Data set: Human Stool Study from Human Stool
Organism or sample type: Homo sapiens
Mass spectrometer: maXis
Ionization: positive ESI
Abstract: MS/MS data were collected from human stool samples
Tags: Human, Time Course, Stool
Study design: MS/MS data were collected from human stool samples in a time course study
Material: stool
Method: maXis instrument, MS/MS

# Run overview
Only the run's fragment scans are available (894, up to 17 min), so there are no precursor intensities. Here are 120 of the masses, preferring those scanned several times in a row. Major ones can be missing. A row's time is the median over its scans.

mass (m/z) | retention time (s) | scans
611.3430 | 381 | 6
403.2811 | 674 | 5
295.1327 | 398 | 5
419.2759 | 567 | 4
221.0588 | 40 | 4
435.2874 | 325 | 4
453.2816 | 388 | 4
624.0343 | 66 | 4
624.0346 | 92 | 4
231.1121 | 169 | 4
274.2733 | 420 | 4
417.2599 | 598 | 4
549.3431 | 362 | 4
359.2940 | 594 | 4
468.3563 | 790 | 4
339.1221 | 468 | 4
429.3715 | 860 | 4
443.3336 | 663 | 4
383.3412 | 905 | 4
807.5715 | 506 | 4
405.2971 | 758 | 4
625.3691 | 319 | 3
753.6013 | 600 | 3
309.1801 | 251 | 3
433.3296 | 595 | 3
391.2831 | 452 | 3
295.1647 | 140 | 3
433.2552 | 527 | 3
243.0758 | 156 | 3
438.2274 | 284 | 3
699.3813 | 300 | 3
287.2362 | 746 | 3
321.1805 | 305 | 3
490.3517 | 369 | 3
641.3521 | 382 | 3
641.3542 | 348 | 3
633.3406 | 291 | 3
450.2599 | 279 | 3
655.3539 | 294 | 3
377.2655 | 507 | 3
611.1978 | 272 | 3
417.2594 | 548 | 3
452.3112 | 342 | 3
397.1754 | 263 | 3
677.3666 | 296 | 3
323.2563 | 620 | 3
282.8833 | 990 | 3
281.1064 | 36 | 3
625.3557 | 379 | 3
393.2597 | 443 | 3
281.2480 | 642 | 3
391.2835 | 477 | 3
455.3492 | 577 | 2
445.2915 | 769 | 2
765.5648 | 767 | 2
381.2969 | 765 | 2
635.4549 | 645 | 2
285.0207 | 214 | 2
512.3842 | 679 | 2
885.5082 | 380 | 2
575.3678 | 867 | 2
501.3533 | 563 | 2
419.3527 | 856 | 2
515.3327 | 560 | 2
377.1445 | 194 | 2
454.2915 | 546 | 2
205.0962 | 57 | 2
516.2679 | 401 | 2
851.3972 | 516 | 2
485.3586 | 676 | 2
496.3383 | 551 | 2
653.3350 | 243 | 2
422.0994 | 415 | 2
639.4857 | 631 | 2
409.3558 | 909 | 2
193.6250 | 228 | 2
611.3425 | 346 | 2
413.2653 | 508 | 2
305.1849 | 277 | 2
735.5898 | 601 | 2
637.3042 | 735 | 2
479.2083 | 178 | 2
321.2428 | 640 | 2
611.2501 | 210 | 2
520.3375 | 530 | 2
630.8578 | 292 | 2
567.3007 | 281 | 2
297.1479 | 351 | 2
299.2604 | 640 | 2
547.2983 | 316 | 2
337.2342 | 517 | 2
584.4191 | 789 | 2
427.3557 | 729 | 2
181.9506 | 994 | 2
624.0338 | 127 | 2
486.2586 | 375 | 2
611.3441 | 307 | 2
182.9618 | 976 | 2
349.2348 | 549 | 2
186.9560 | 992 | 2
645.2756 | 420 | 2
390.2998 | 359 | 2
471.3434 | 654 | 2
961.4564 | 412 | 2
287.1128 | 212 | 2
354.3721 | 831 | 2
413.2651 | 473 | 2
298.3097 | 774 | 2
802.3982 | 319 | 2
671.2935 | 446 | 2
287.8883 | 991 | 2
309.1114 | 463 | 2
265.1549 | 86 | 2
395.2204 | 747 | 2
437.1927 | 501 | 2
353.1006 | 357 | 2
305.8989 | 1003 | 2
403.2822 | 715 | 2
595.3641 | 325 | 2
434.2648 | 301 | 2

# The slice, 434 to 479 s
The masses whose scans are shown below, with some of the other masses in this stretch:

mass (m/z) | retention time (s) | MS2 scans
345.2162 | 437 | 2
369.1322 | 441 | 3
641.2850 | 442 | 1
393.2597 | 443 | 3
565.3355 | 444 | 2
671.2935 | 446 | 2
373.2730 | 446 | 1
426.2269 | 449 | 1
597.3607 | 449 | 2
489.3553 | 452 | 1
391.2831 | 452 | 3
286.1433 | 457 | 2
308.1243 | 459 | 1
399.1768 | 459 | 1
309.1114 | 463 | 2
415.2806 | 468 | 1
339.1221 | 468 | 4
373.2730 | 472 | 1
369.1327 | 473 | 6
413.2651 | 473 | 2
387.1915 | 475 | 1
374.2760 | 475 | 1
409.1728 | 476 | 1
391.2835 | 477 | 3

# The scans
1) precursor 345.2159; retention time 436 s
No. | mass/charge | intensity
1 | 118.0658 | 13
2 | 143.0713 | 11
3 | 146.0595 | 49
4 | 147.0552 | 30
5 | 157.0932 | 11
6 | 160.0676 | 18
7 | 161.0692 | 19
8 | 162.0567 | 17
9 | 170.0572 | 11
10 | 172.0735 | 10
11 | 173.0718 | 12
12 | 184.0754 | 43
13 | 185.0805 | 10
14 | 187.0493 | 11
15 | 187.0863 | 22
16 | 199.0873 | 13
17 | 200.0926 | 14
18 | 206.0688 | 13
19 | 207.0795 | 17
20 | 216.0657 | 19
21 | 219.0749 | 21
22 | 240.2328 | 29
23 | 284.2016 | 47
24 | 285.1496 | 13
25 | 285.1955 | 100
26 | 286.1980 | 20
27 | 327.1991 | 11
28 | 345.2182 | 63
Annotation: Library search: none. Formula candidates: C20H29N2O3+ 0.37. Losses from the precursor: C2H4O2 to 285.1955. Low-mass fragments fit 146.0595 C9H8NO+.

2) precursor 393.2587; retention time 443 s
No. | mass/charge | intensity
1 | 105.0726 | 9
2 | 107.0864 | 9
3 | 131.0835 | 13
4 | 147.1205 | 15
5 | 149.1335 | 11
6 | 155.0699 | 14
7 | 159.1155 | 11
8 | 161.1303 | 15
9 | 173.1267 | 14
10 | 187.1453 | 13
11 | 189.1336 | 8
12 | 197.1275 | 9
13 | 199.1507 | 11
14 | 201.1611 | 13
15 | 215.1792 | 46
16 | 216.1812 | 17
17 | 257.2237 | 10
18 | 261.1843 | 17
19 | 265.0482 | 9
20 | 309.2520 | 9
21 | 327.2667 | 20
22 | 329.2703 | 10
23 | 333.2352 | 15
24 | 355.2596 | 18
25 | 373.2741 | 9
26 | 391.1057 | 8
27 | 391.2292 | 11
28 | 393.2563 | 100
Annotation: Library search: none. Formula: undetermined. Low-mass fragments fit 155.0699 C8H11O3+.

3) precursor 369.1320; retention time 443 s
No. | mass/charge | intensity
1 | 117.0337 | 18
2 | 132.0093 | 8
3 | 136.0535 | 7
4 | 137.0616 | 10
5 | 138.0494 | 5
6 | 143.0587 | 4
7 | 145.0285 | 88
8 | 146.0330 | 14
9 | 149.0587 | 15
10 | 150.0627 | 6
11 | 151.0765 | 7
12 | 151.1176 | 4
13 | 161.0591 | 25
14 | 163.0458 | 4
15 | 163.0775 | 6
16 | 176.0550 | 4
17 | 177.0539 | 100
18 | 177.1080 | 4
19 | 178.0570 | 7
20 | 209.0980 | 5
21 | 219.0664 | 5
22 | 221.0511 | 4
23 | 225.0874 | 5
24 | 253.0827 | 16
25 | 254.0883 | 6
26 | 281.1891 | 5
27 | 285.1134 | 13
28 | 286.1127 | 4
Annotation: Likely formula C21H20O6 ([M+H]+, ion C21H21O6+). A better scan would help confirm this.
Ranked candidates for C21H20O6 [M+H]+:
- 0.08 COc1cc(C=CC(=O)CC(=O)C=Cc2cccc(O)c2OC)ccc1O
- 0.04 COc1cc(C=CC(=O)CC(=O)C=Cc2ccc(O)c(CO)c2)ccc1O
- 0.04 COc1ccc(C=CC(=O)CC(=O)C=Cc2cccc(O)c2OC)cc1O
- 0.03 COc1ccc(C=CC(=O)CC(=O)C=Cc2ccc(O)c(OC)c2)cc1O
- 0.03 1,7-bis(3-hydroxy-4-methoxyphenyl)hepta-1,6-diene-3,5-dione, COc1ccc(C=CC(=O)CC(=O)C=Cc2ccc(OC)c(O)c2)cc1O
- 0.78 other
Peak formulas, by exact mass:
- m/z 117.0337 C8H5O+
- m/z 145.0285 C9H5O2+
- m/z 149.0587 C9H9O2+
- m/z 161.0591 C10H9O2+
- m/z 177.0539 C10H9O3+ loss of C11H12O3

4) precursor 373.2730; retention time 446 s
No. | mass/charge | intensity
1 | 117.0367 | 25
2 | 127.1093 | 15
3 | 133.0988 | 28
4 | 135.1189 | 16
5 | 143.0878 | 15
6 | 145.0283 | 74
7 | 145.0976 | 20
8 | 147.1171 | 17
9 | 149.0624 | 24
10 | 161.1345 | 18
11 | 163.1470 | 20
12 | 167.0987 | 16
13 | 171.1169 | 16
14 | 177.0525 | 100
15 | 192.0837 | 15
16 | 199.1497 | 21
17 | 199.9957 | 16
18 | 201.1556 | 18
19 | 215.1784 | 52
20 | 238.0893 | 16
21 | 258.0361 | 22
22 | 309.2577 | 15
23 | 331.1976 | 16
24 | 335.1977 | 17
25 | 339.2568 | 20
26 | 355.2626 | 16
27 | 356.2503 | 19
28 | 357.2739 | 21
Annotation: Ion formula probably C24H37O3+. Much of the strong signal is not assigned to this ion.

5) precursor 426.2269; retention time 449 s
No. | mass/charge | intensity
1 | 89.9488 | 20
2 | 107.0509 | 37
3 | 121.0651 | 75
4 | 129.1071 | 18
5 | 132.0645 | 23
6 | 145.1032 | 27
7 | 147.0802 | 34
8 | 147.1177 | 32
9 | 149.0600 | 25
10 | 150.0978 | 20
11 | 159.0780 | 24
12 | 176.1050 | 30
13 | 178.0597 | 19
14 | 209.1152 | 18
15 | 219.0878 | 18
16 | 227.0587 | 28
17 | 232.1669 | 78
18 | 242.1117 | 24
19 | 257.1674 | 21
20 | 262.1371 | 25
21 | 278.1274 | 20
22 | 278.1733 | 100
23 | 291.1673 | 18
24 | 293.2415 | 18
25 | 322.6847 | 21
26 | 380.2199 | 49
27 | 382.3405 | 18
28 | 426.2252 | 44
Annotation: Ion formula probably C25H32NO5+. A better scan would help confirm this.

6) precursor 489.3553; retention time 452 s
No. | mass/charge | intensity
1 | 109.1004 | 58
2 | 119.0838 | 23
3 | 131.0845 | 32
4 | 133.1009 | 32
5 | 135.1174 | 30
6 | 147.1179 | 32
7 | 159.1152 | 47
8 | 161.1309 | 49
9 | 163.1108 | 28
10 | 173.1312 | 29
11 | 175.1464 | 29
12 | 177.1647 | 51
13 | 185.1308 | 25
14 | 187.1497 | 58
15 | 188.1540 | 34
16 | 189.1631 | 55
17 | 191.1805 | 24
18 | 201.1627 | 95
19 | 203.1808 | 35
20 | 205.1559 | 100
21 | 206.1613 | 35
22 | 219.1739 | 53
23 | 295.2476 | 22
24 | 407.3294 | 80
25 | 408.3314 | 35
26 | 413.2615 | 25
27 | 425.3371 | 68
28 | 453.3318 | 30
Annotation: The ion is C30H49O5+. A better scan would help confirm this.

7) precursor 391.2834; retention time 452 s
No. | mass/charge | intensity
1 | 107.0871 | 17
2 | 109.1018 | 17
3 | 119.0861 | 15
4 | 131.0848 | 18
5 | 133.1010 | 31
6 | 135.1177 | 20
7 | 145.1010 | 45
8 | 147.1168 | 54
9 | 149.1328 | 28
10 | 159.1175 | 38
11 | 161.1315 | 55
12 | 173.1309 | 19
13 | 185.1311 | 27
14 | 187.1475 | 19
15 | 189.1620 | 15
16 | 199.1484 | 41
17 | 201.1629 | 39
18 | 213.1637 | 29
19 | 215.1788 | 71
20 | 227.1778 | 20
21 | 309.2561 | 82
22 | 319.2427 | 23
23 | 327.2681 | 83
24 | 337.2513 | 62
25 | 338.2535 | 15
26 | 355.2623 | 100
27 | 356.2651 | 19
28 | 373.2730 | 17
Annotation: [M+H]+, C24H38O4, CC(CCC(=O)O)C1CCC2C3CCC4CC(O)CCC4(C)C3CC(=O)C12C, 12-Ketolithocholic acid [level 2].
Peak formulas, by exact mass:
- m/z 109.1018 C8H13+
- m/z 119.0861 C9H11+
- m/z 131.0848 C10H11+
- m/z 133.1010 C10H13+
- m/z 135.1177 C10H15+
- m/z 145.1010 C11H13+
- m/z 147.1168 C11H15+
- m/z 149.1328 C11H17+
- m/z 159.1175 C12H15+
- m/z 161.1315 C12H17+
- m/z 187.1475 C14H19+
- m/z 199.1484 C15H19+ loss of C9H20O4
- m/z 201.1629 C15H21+ loss of C9H18O4
- m/z 213.1637 C16H21+ loss of C8H18O4
- m/z 215.1788 C16H23+ loss of C8H16O4
- m/z 319.2427 C24H31+
- m/z 327.2681 C23H35O+ loss of CH2O2 + H2O
- m/z 355.2623 C24H35O2+ loss of 2 H2O
- m/z 373.2730 C24H37O3+ loss of H2O

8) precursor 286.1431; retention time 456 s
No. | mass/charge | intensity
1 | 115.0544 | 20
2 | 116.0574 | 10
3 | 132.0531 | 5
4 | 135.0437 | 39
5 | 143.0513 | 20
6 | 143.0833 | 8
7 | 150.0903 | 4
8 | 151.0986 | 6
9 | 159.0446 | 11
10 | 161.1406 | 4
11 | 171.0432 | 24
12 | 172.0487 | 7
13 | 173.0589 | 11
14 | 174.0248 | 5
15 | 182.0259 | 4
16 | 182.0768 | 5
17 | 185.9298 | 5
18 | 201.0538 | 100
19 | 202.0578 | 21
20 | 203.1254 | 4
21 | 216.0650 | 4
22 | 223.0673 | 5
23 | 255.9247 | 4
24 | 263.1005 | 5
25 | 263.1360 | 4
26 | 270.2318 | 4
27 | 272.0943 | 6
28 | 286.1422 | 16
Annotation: The ion is C17H20NO3+. Class: Benzodioxoles. A better scan would help confirm this.
Peak formulas, by exact mass:
- m/z 115.0544 C9H7+ loss of C8H13NO3
- m/z 135.0437 C8H7O2+ loss of C9H13NO
- m/z 150.0903 C9H12NO+ loss of C8H8O2
- m/z 159.0446 C10H7O2+ loss of C7H13NO
- m/z 171.0432 C11H7O2+ loss of C6H13NO
- m/z 173.0589 C11H9O2+ loss of C6H11NO
- m/z 201.0538 C12H9O3+ loss of C5H11N
- m/z 216.0650 C12H10NO3+ loss of C5H10
- m/z 286.1422 precursor

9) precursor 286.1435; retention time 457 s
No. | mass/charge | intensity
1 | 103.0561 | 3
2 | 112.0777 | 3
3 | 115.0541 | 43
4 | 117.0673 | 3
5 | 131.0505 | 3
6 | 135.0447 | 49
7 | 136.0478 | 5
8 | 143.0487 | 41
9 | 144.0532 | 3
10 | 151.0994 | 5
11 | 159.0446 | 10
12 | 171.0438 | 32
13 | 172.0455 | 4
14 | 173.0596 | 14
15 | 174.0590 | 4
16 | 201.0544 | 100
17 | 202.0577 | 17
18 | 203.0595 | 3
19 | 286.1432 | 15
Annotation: The ion is C17H20NO3+. Class: Benzodioxoles.
Peak formulas, by exact mass:
- m/z 115.0541 C9H7+ loss of C8H13NO3
- m/z 135.0447 C8H7O2+ loss of C9H13NO
- m/z 143.0487 C10H7O+ loss of C7H13NO2
- m/z 159.0446 C10H7O2+ loss of C7H13NO
- m/z 171.0438 C11H7O2+ loss of C6H13NO
- m/z 173.0596 C11H9O2+ loss of C6H11NO
- m/z 201.0544 C12H9O3+ loss of C5H11N
- m/z 286.1432 precursor

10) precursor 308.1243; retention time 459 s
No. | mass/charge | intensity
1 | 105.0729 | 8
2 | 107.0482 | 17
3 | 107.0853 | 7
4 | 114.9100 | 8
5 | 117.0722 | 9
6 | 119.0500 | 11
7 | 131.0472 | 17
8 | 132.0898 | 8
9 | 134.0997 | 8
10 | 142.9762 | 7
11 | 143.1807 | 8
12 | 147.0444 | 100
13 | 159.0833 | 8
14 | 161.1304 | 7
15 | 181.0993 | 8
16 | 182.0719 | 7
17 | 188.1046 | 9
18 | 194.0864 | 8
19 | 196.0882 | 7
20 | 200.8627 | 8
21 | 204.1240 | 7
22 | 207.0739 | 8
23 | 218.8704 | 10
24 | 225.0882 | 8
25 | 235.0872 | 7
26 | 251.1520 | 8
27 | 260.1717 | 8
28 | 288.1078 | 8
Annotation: Ion formula probably C17H19NNaO3+. A better scan would help confirm this.
Peak formulas, by exact mass:
- m/z 107.0482 C7H7O+
- m/z 107.0853 C8H11+
- m/z 119.0500 C8H7O+ loss of C9H12NNaO2
- m/z 131.0472 C7H8NaO+ loss of C10H11NO2
- m/z 147.0444 C9H7O2+ loss of C8H12NNaO
- m/z 188.1046 C10H15NNaO+ loss of C7H4O2
- m/z 225.0882 C13H14NaO2+ loss of C4H5NO

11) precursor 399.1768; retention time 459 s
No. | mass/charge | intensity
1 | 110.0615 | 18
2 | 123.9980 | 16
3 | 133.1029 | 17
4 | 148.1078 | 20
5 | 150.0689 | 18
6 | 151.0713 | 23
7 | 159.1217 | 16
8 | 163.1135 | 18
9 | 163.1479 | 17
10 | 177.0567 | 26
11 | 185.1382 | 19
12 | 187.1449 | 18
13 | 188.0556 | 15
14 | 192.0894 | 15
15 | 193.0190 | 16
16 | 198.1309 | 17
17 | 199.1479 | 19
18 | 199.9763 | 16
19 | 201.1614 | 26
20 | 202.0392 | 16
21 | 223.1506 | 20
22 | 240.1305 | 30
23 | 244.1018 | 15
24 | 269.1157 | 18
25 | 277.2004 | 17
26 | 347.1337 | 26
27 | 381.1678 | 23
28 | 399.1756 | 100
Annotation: Ion formula probably C21H28NaO6+. Much of the strong signal is not assigned to this ion.

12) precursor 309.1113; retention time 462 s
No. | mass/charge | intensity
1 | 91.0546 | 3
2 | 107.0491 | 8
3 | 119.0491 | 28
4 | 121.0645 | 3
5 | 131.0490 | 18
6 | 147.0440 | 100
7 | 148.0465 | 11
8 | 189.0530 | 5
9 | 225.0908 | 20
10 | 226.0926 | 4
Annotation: Neutral formula C19H16O4 ([M+H]+); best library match Bisdemethoxycurcumin, SMILES O=C(C=Cc1ccc(O)cc1)CC(=O)C=Cc1ccc(O)cc1. Ambiguous: 5-hydroxy-1,7-bis(4-hydroxyphenyl)hepta-1,4,6-trien-3-one (O=C(C=Cc1ccc(O)cc1)C=C(O)C=Cc1ccc(O)cc1) fits too.
Peak formulas, by exact mass:
- m/z 91.0546 C7H7+
- m/z 107.0491 C7H7O+
- m/z 119.0491 C8H7O+ loss of C11H10O3
- m/z 121.0645 C8H9O+ loss of C11H8O3
- m/z 131.0490 C9H7O+ loss of C10H10O3
- m/z 147.0440 C9H7O2+ loss of C10H10O2
- m/z 225.0908 C15H13O2+ loss of C4H4O2

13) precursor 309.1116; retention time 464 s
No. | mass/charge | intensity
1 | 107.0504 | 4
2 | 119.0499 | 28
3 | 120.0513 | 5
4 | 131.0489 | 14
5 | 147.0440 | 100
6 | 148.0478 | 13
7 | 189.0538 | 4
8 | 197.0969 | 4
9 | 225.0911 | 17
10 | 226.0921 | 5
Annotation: Neutral formula C19H16O4 ([M+H]+); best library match Bisdemethoxycurcumin, SMILES C(=CC(=O)CC(=O)C=Cc1ccc(O)cc1)c1ccc(O)cc1. The spectrum does not separate it from 5-hydroxy-1,7-bis(4-hydroxyphenyl)hepta-1,4,6-trien-3-one (O=C(C=Cc1ccc(O)cc1)C=C(O)C=Cc1ccc(O)cc1).
Peak formulas, by exact mass:
- m/z 119.0499 C8H7O+ loss of C11H10O3
- m/z 131.0489 C9H7O+ loss of C10H10O3
- m/z 147.0440 C9H7O2+ loss of C10H10O2
- m/z 189.0538 C11H9O3+ loss of C8H8O
- m/z 197.0969 C14H13O+ loss of C5H4O3
- m/z 225.0911 C15H13O2+ loss of C4H4O2

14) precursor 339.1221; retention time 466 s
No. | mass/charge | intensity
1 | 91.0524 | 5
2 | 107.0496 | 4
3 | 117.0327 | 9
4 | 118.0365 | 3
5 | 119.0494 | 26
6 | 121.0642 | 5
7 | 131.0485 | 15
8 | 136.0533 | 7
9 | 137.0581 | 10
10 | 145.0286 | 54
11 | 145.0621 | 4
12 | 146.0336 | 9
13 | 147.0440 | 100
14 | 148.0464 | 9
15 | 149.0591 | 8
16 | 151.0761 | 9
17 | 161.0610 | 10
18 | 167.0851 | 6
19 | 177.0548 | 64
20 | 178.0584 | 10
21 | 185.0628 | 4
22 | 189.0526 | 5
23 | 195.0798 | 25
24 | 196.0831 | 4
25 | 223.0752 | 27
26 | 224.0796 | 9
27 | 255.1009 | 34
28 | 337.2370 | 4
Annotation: Demethoxycurcumin, C20H18O5, [M+H]+, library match (level 2). SMILES COc1cc(C=CC(=O)CC(=O)C=Cc2ccc(O)cc2)ccc1O.
Peak formulas, by exact mass:
- m/z 117.0327 C8H5O+
- m/z 119.0494 C8H7O+
- m/z 121.0642 C8H9O+
- m/z 131.0485 C9H7O+
- m/z 145.0286 C9H5O2+ loss of C11H14O3
- m/z 147.0440 C9H7O2+ coumaroyl acylium
- m/z 149.0591 C9H9O2+ loss of C11H10O3
- m/z 151.0761 C9H11O2+ loss of C11H8O3
- m/z 177.0548 C10H9O3+ feruloyl acylium
- m/z 195.0798 C14H11O+ loss of C6H8O4
- m/z 223.0752 C15H11O2+ loss of C5H8O3
- m/z 255.1009 C16H15O3+ loss of C4H4O2

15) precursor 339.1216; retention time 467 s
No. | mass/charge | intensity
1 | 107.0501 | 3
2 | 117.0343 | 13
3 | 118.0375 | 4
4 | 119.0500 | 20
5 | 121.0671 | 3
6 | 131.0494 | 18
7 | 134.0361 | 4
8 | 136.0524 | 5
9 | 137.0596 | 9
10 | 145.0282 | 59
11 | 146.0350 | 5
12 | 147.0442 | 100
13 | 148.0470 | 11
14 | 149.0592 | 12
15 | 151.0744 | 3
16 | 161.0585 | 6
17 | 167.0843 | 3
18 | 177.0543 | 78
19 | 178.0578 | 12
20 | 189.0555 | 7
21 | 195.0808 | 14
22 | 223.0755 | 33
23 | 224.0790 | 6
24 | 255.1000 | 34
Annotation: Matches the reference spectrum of Demethoxycurcumin. Formula C20H18O5, ion [M+H]+, structure COc1cc(C=CC(=O)CC(=O)C=Cc2ccc(O)cc2)ccc1O.
Peak formulas, by exact mass:
- m/z 117.0343 C8H5O+
- m/z 119.0500 C8H7O+
- m/z 131.0494 C9H7O+
- m/z 137.0596 C8H9O2+
- m/z 145.0282 C9H5O2+ loss of C11H14O3
- m/z 147.0442 C9H7O2+ coumaroyl acylium
- m/z 149.0592 C9H9O2+ loss of C11H10O3
- m/z 151.0744 C9H11O2+ loss of C11H8O3
- m/z 177.0543 C10H9O3+ feruloyl acylium
- m/z 189.0555 C11H9O3+ loss of C9H10O2
- m/z 195.0808 C14H11O+ loss of C6H8O4
- m/z 223.0755 C15H11O2+ loss of C5H8O3

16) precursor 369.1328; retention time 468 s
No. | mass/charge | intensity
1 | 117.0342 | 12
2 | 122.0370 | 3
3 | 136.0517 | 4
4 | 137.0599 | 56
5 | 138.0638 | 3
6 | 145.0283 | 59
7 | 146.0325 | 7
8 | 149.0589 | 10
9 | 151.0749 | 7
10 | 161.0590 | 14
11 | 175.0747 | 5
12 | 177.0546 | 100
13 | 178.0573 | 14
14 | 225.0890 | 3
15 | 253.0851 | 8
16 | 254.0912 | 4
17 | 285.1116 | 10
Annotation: curcumin, C21H20O6, [M+H]+, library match (level 2). SMILES c1(O)ccc(C=CC(=O)CC(=O)C=Cc2ccc(O)c(OC)c2)cc1OC Alternative with the same formula: COc1cc(C=CC(=O)C=C(O)C=Cc2ccc(O)c(OC)c2)ccc1O.
Peak formulas, by exact mass:
- m/z 117.0342 C8H5O+
- m/z 137.0599 C8H9O2+
- m/z 145.0283 C9H5O2+
- m/z 149.0589 C9H9O2+
- m/z 151.0749 C9H11O2+
- m/z 161.0590 C10H9O2+
- m/z 175.0747 C11H11O2+ loss of C10H10O4
- m/z 177.0546 C10H9O3+ loss of C11H12O3
- m/z 253.0851 C16H13O3+ loss of C5H8O3
- m/z 285.1116 C17H17O4+ loss of C4H4O2

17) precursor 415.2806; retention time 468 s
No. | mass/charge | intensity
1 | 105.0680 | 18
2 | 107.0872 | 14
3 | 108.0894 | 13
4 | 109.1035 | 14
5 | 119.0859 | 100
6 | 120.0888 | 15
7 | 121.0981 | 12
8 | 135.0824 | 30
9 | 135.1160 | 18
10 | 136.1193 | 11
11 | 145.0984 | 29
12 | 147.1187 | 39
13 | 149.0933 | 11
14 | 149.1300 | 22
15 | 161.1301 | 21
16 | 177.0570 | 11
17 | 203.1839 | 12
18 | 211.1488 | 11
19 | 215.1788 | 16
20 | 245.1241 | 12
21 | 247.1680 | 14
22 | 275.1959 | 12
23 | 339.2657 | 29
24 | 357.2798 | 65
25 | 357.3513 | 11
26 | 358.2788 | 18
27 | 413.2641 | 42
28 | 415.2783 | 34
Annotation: [M+Na]+ of C24H40O4; a weak lead is ChenoDeoxyCholic acid, CC(CCC(=O)O)C1CCC2C3C(O)CC4CC(O)CCC4(C)C3CCC12C or something close to it.

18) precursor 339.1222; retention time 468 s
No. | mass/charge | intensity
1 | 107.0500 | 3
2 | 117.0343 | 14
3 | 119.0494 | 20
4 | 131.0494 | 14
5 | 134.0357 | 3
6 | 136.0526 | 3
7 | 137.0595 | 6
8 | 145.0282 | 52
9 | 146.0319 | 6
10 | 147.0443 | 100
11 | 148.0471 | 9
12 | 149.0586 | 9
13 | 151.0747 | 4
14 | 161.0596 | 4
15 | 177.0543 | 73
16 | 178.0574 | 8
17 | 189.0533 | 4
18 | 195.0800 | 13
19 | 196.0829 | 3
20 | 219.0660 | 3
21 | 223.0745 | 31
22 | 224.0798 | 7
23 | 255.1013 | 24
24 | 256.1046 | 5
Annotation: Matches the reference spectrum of Demethoxycurcumin. Formula C20H18O5, ion [M+H]+, structure COc1cc(C=CC(=O)CC(=O)C=Cc2ccc(O)cc2)ccc1O.
Peak formulas, by exact mass:
- m/z 117.0343 C8H5O+
- m/z 119.0494 C8H7O+
- m/z 131.0494 C9H7O+
- m/z 137.0595 C8H9O2+
- m/z 145.0282 C9H5O2+ loss of C11H14O3
- m/z 147.0443 C9H7O2+ coumaroyl acylium
- m/z 151.0747 C9H11O2+ loss of C11H8O3
- m/z 161.0596 C10H9O2+ loss of C10H10O3
- m/z 177.0543 C10H9O3+ feruloyl acylium
- m/z 195.0800 C14H11O+ loss of C6H8O4
- m/z 219.0660 C12H11O4+ loss of C8H8O
- m/z 223.0745 C15H11O2+ loss of C5H8O3
- m/z 255.1013 C16H15O3+ loss of C4H4O2

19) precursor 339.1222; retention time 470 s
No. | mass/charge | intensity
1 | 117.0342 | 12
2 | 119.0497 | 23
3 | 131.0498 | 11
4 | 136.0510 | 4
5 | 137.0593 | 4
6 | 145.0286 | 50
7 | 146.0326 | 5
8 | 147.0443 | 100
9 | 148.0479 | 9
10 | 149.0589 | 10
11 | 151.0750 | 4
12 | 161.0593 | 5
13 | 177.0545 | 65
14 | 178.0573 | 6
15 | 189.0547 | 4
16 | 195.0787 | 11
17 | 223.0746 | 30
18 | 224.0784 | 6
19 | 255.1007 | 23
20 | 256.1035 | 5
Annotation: Putatively Demethoxycurcumin (C20H18O5, [M+H]+): COc1cc(C=CC(=O)CC(=O)C=Cc2ccc(O)cc2)ccc1O.
Peak formulas, by exact mass:
- m/z 117.0342 C8H5O+
- m/z 119.0497 C8H7O+
- m/z 131.0498 C9H7O+
- m/z 137.0593 C8H9O2+
- m/z 145.0286 C9H5O2+ loss of C11H14O3
- m/z 147.0443 C9H7O2+ coumaroyl acylium
- m/z 149.0589 C9H9O2+ loss of C11H10O3
- m/z 151.0750 C9H11O2+ loss of C11H8O3
- m/z 161.0593 C10H9O2+ loss of C10H10O3
- m/z 177.0545 C10H9O3+ feruloyl acylium
- m/z 189.0547 C11H9O3+ loss of C9H10O2
- m/z 223.0746 C15H11O2+ loss of C5H8O3
- m/z 255.1007 C16H15O3+ loss of C4H4O2

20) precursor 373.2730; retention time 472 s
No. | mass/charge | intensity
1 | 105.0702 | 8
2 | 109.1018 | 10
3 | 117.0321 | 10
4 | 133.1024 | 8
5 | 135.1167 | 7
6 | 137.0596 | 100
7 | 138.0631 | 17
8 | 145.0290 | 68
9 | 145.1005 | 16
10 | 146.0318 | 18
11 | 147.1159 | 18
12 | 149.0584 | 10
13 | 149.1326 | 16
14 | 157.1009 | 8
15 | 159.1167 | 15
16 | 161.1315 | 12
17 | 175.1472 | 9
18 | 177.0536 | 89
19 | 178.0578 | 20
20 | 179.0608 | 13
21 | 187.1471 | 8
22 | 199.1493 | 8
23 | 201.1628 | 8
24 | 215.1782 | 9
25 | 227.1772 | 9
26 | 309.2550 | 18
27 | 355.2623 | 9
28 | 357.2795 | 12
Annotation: The ion is C24H37O3+. A better scan would help confirm this.
Peak formulas, by exact mass:
- m/z 105.0702 C8H9+
- m/z 109.1018 C8H13+
- m/z 135.1167 C10H15+
- m/z 137.0596 C8H9O2+
- m/z 145.0290 C9H5O2+
- m/z 145.1005 C11H13+
- m/z 147.1159 C11H15+
- m/z 149.1326 C11H17+
- m/z 157.1009 C12H13+
- m/z 159.1167 C12H15+
- m/z 161.1315 C12H17+
- m/z 175.1472 C13H19+ loss of C11H18O3
- m/z 177.0536 C10H9O3+ loss of C14H28
- m/z 187.1471 C14H19+ loss of C10H18O3
- m/z 201.1628 C15H21+ loss of C9H16O3
- m/z 355.2623 C24H35O2+ loss of H2O

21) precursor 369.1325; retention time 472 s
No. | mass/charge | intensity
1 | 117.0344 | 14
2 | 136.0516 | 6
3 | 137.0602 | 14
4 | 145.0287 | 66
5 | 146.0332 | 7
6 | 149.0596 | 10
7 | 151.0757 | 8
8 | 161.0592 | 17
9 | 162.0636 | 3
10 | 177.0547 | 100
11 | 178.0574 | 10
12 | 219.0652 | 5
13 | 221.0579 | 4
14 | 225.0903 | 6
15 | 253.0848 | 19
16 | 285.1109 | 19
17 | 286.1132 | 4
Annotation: curcumin, C21H20O6, [M+H]+, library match (level 2). SMILES c1cc(O)c(OC)cc1C=CC(=O)CC(=O)C=Cc1ccc(O)c(OC)c1 Alternative with the same formula: COc1cc(C=CC(=O)C=C(O)C=Cc2ccc(O)c(OC)c2)ccc1O.
Peak formulas, by exact mass:
- m/z 137.0602 C8H9O2+
- m/z 145.0287 C9H5O2+
- m/z 149.0596 C9H9O2+
- m/z 151.0757 C9H11O2+
- m/z 161.0592 C10H9O2+
- m/z 177.0547 C10H9O3+ loss of C11H12O3
- m/z 219.0652 C12H11O4+ loss of C9H10O2
- m/z 225.0903 C15H13O2+ loss of C6H8O4

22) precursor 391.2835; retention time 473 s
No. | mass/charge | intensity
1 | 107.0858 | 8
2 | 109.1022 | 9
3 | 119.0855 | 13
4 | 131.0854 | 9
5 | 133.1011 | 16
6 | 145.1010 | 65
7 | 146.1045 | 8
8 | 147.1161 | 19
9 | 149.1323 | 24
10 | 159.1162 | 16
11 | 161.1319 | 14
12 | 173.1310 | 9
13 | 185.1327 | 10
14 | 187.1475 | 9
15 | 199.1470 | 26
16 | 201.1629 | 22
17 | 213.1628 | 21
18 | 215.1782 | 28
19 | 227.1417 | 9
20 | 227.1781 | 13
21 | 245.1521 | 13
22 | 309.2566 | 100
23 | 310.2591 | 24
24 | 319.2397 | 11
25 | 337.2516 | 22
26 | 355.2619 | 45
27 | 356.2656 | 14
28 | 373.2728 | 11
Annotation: [M+H]+ of 12-Ketolithocholic acid (C24H38O4); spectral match. C1CC2(C)C(CCC3C2CC(=O)C2(C)C(C(C)CCC(=O)O)CCC32)CC1O.
Peak formulas, by exact mass:
- m/z 107.0858 C8H11+
- m/z 119.0855 C9H11+
- m/z 131.0854 C10H11+
- m/z 133.1011 C10H13+
- m/z 145.1010 C11H13+
- m/z 147.1161 C11H15+
- m/z 149.1323 C11H17+
- m/z 159.1162 C12H15+
- m/z 161.1319 C12H17+
- m/z 185.1327 C14H17+
- m/z 187.1475 C14H19+
- m/z 199.1470 C15H19+ loss of C9H20O4
- m/z 201.1629 C15H21+ loss of C9H18O4
- m/z 213.1628 C16H21+ loss of C8H18O4
- m/z 309.2566 C23H33+
- m/z 337.2516 C24H33O+ loss of 3 H2O
- m/z 355.2619 C24H35O2+ loss of 2 H2O
- m/z 373.2728 C24H37O3+ loss of H2O

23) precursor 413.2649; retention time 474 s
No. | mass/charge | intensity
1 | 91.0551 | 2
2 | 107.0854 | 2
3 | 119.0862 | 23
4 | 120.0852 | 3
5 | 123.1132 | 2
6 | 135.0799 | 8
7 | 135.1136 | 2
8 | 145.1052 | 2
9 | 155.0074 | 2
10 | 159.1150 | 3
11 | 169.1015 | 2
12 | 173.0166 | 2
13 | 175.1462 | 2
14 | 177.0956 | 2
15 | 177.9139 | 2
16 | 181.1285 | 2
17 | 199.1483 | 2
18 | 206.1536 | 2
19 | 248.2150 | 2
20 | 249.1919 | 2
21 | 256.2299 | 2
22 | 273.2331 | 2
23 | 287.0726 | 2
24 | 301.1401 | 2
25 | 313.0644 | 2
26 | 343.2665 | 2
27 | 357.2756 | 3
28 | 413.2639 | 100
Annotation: Appears at about the same time as scan 22, and the two masses fit one molecule, C24H38O4, as [M+H]+ there and [M+Na]+ here. So this ion is probably C24H38NaO4+.
Peak formulas, by exact mass:
- m/z 91.0551 C7H7+
- m/z 107.0854 C8H11+
- m/z 119.0862 C9H11+
- m/z 135.0799 C9H11O+
- m/z 169.1015 C13H13+
- m/z 199.1483 C15H19+
- m/z 301.1401 C16H22NaO4+ loss of C8H16
- m/z 357.2756 C22H38NaO2+ loss of C2O2
- m/z 413.2639 precursor

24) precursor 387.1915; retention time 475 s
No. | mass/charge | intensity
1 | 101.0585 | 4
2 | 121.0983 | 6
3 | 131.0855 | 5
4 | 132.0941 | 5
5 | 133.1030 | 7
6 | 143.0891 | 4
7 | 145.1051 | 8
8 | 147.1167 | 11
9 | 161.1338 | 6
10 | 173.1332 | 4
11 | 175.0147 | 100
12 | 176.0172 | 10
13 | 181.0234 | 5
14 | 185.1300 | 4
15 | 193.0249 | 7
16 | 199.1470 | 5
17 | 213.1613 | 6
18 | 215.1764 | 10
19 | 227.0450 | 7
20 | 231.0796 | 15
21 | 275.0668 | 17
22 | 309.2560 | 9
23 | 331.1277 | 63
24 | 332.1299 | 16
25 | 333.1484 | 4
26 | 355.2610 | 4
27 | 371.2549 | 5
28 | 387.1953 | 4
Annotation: Ion formula probably C21H27N2O5+. A better scan would help confirm this.
Peak formulas, by exact mass:
- m/z 131.0855 C10H11+
- m/z 147.1167 C11H15+
- m/z 181.0234 C7H5N2O4+
- m/z 193.0249 C8H5N2O4+ loss of C13H22O
- m/z 227.0450 C12H7N2O3+ loss of C9H20O2
- m/z 275.0668 C13H11N2O5+ loss of C8H16
- m/z 331.1277 C17H19N2O5+ loss of C4H8
- m/z 387.1953 precursor

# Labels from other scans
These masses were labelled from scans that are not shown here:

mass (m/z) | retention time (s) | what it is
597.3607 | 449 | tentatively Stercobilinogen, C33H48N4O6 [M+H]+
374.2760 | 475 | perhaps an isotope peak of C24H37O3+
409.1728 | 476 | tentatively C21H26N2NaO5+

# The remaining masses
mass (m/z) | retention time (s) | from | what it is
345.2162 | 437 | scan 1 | no label
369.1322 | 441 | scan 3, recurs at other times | probably C21H20O6 [M+H]+ (perhaps background, or a peak's tail)
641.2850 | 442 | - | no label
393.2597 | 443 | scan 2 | no label
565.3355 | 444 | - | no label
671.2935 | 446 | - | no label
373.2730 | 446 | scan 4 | tentatively C24H37O3+ (the spectrum may be mixed)
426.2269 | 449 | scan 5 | tentatively C25H32NO5+
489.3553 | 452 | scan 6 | probably C30H49O5+
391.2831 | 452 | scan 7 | putatively 12-Ketolithocholic acid, C24H38O4 [M+H]+
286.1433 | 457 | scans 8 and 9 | probably C17H20NO3+
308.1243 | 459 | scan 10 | tentatively C17H19NNaO3+
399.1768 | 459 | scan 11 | tentatively C21H28NaO6+ (the spectrum may be mixed)
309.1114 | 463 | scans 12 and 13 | putatively Bisdemethoxycurcumin or an isomer, C19H16O4 [M+H]+
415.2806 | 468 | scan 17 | tentatively ChenoDeoxyCholic acid or an isomer, C24H40O4 [M+Na]+
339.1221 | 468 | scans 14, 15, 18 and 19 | putatively Demethoxycurcumin, C20H18O5 [M+H]+
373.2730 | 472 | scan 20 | probably C24H37O3+
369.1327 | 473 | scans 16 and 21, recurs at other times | putatively curcumin or an isomer, C21H20O6 [M+H]+ (perhaps background, or a peak's tail)
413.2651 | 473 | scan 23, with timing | probably [M+Na]+ of the molecule that gives 391.2835 (putatively 12-Ketolithocholic acid)
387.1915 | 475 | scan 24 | tentatively C21H27N2O5+
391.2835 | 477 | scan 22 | putatively 12-Ketolithocholic acid, C24H38O4 [M+H]+

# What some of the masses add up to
- At 477 s, 2 masses probably come from one molecule, putatively 12-Ketolithocholic acid (C24H38O4): 391.2835 [M+H]+ and 413.2651 [M+Na]+.